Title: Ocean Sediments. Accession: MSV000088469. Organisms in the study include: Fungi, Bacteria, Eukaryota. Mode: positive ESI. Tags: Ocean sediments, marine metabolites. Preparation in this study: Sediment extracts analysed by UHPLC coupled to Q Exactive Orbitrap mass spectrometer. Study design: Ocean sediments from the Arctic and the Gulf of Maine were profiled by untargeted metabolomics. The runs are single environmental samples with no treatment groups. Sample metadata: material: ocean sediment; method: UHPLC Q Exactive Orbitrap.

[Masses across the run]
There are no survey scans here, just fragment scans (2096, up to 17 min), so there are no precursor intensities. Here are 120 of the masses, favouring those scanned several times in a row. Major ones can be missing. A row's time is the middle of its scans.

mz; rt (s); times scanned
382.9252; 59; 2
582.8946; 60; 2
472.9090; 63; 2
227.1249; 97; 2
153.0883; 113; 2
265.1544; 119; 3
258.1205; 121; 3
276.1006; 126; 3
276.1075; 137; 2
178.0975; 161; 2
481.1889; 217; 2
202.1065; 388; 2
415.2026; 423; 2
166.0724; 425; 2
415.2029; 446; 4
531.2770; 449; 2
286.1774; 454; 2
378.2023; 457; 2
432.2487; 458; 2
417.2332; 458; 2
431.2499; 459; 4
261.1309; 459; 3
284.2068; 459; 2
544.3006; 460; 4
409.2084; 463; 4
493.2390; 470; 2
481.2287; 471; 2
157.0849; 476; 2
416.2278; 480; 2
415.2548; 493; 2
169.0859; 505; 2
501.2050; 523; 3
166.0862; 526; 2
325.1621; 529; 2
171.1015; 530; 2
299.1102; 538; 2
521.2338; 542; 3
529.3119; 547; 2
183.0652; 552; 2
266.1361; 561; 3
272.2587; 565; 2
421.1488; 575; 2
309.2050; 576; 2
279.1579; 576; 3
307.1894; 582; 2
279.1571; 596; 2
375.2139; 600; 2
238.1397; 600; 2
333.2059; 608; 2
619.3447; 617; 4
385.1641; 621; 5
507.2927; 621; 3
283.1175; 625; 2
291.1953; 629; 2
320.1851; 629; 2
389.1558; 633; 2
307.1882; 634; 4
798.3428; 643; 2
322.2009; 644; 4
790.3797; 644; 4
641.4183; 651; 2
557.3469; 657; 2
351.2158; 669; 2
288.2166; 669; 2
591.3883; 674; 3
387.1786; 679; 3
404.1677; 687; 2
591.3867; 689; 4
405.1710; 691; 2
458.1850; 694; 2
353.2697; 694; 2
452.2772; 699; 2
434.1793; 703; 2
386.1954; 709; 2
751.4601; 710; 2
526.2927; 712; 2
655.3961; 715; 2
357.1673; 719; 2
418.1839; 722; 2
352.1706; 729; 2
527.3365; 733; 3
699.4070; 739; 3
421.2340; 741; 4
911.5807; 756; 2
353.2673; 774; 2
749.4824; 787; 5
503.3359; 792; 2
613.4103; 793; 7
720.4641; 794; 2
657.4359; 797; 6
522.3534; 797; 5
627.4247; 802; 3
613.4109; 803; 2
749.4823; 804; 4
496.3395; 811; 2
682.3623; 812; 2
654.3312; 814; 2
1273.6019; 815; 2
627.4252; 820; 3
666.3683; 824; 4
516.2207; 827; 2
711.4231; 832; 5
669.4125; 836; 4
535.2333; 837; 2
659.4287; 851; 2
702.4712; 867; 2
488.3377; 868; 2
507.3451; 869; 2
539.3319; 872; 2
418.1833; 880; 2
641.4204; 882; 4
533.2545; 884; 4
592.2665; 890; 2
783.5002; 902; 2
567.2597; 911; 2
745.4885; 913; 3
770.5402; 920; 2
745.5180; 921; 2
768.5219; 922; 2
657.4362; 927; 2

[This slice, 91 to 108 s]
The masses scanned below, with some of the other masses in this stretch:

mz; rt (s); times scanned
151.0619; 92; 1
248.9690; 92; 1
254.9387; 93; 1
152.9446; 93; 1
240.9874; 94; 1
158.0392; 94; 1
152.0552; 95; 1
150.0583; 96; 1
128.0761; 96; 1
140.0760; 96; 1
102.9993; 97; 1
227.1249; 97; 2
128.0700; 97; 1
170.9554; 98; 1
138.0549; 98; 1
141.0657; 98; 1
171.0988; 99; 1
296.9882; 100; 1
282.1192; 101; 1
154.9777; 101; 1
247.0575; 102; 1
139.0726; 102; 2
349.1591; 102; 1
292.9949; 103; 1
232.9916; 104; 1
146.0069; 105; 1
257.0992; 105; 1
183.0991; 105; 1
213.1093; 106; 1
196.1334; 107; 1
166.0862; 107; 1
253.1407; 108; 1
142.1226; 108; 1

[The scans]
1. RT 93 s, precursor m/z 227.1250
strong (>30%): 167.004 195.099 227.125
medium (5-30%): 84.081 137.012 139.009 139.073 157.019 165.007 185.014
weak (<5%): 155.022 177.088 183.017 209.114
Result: Mass differences fit CH4O to 195.099.

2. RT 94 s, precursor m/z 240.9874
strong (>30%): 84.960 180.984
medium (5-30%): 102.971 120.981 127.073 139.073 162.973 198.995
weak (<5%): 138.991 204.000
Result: Reads as inorganic or metal-containing ion. (p = 0.80)

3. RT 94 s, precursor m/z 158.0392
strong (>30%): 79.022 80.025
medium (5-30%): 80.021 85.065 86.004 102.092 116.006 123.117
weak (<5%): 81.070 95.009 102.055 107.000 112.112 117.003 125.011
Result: By mass alone: 85.065 C5H9O+.

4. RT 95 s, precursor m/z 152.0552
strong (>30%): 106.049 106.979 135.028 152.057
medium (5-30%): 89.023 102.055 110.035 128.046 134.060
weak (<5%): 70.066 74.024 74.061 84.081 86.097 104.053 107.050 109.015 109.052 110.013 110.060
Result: Mass differences fit CH2O2 to 106.049. By mass alone: 110.035 C4H4N3O+, 102.055 C4H8NO2+, 74.061 C3H8NO+.

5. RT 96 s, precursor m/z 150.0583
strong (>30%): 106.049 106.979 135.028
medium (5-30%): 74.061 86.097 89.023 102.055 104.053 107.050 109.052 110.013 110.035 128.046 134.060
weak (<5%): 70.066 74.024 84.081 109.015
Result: Best ion formula, uncertain: C5H12NO2S+. Some main peaks are unassigned, so the spectrum may be mixed.

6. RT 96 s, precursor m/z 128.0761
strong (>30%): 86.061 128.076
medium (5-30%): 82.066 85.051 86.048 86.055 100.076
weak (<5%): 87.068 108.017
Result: No confident match or formula.

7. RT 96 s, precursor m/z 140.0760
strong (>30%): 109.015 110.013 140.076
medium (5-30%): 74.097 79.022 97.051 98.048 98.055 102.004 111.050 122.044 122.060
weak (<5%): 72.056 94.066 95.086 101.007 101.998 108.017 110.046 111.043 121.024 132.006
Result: By mass alone: 74.097 C4H12N+.

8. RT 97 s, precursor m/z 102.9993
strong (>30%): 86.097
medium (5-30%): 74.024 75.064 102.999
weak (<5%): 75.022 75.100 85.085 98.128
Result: Unassigned.

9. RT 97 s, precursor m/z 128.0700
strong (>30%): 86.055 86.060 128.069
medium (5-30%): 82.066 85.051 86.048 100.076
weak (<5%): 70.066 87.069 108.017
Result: Mass differences fit CO to 100.076, C2H2O to 86.060, CH2O2 to 82.066. By mass alone: 100.076 C5H10NO+, 86.060 C4H8NO+, 82.066 C5H8N+.

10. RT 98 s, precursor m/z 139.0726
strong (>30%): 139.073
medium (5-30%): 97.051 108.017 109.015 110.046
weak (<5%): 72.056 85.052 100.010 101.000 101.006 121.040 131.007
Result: Ion formula C4H7N6+; adduct and structure open. May be an in-source fragment. (p = 0.94)

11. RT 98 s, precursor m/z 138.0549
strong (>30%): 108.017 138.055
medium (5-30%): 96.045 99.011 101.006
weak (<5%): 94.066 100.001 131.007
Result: Ion formula C7H8NO2+; adduct and structure open. Some main peaks are unassigned, so the spectrum may be mixed.

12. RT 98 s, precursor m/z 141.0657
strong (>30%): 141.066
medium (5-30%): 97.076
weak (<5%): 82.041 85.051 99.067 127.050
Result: Likely formula C6H8N2O2 ([M+H]+, ion C6H9N2O2+). (p = 0.93).
Annotated peaks: 97.076 C5H9N2+ loss of CO2 | 127.050 C5H7N2O2+ loss of CH2 | 141.066 C6H9N2O2+ precursor

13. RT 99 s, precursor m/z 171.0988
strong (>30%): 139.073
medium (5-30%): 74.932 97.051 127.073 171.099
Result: [M+H]+ of C5H10N6O, probably 2-N-(methoxymethyl)-1,3,5-triazine-2,4,6-triamine, COCNc1nc(N)nc(N)n1. (p = 0.71). Likely class: Triazines.
Candidates for C5H10N6O [M+H]+, with the chance of each: 71% 2-N-(methoxymethyl)-1,3,5-triazine-2,4,6-triamine, COCNc1nc(N)nc(N)n1 | 29% none of these

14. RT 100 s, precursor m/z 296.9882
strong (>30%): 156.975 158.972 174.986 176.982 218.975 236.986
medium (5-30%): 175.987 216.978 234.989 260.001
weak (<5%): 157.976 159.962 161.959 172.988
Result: Reads as inorganic or metal-containing ion. (p = 0.80)

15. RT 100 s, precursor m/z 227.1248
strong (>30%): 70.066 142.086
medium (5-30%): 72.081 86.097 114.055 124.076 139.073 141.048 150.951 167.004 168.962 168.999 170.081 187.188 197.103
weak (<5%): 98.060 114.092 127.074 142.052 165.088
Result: By mass alone: 170.081 C8H12NO3+.

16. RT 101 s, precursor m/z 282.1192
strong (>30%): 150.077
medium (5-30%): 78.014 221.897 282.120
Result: Best ion formula, uncertain: C11H16N5O4+. (p = 0.85).
Annotated peaks: 150.077 C6H8N5+ | 282.120 C11H16N5O4+ precursor

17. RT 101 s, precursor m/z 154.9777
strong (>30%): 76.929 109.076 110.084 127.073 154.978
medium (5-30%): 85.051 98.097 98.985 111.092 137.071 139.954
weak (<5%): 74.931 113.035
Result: No annotation.

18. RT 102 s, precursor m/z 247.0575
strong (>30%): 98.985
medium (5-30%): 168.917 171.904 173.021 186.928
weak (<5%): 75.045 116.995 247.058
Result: [M+H]+ of C6H15O8P, probably glycero-3-phospho-(1'-glycerol), O=P(O)(OCC(O)CO)OCC(O)CO. (p = 0.70).
Candidates for C6H15O8P [M+H]+, with the chance of each: 70% glycero-3-phospho-(1'-glycerol), O=P(O)(OCC(O)CO)OCC(O)CO | 4% O=P(O)(OCC(O)CO)OC(CO)CO | 26% none of these
Annotated peaks: 98.985 H4O4P+ | 173.021 C3H10O6P+ loss of C3H6O2 | 247.058 C6H16O8P+ precursor

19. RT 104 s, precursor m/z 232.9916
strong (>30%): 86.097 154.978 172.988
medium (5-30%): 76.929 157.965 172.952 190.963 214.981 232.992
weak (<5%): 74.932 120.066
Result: Reads as inorganic or metal-containing ion. (p = 0.80)

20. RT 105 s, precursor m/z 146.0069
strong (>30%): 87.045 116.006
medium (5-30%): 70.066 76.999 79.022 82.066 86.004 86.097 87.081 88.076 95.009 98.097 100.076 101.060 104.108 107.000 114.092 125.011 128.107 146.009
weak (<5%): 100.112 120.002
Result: No annotation.

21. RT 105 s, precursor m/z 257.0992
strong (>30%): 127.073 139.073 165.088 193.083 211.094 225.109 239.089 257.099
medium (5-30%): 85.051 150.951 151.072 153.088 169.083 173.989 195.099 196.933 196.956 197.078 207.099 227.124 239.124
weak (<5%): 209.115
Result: Mass differences fit H2O to 239.089, CH2O2 to 211.094, C2H4O2 to 197.078, CH2O2 + H2O to 193.083.

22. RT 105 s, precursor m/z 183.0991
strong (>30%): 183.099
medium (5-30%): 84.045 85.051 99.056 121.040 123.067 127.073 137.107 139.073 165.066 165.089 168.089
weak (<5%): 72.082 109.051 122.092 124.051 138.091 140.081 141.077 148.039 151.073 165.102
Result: Likely formula C6H10N6O ([M+H]+, ion C6H11N6O+). (p = 0.76).
Annotated peaks: 99.056 C4H7N2O+ loss of C2H4N4 | 109.051 C4H5N4+ loss of C2H6N2O | 123.067 C5H7N4+ loss of CH4N2O | 124.051 C5H6N3O+ loss of CH5N3 | 165.089 C6H9N6+ loss of H2O | 183.099 C6H11N6O+ precursor

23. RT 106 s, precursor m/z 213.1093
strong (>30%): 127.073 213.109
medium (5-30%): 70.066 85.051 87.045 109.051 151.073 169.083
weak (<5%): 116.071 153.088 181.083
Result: Best ion formula, uncertain: C7H13N6O2+. A better scan would help confirm this. (p = 0.73).
Annotated peaks: 70.066 C4H8N+ | 109.051 C4H5N4+ | 213.109 C7H13N6O2+ precursor

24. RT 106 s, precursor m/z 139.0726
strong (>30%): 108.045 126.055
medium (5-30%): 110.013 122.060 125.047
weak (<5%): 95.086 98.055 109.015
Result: Best ion formula, uncertain: C4H7N6+. May be an in-source fragment. Some main peaks are unassigned, so the spectrum may be mixed.

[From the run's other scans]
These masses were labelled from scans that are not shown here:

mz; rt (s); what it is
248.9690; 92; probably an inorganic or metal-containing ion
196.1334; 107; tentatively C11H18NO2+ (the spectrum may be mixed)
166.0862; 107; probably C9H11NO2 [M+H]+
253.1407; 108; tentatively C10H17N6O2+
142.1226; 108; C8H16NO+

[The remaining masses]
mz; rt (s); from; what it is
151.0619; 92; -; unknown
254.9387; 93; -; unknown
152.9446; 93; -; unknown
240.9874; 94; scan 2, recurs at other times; probably an inorganic or metal-containing ion (perhaps background, or a peak's tail)
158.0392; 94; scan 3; unknown
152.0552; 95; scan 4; unknown
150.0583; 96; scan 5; tentatively C5H12NO2S+ (the spectrum may be mixed)
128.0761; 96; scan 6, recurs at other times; unknown (perhaps background, or a peak's tail)
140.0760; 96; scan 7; unknown
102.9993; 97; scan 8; unknown
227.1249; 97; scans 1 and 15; unknown
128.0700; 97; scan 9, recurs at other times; unknown (perhaps background, or a peak's tail)
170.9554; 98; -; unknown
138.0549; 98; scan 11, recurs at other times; probably C7H8NO2+ (the spectrum may be mixed) (perhaps background, or a peak's tail)
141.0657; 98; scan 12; probably C6H8N2O2 [M+H]+
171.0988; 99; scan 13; likely 2-N-(methoxymethyl)-1,3,5-triazine-2,4,6-triamine, C5H10N6O [M+H]+
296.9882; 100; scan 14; probably an inorganic or metal-containing ion
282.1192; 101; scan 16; tentatively C11H16N5O4+
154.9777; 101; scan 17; unknown
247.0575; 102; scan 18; likely glycero-3-phospho-(1'-glycerol), C6H15O8P [M+H]+
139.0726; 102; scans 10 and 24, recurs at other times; probably C4H7N6+ (perhaps background, or a peak's tail)
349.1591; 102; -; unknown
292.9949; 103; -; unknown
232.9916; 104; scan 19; probably an inorganic or metal-containing ion
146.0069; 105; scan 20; unknown
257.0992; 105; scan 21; unknown
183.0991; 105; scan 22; probably C6H10N6O [M+H]+
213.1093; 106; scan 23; tentatively C7H13N6O2+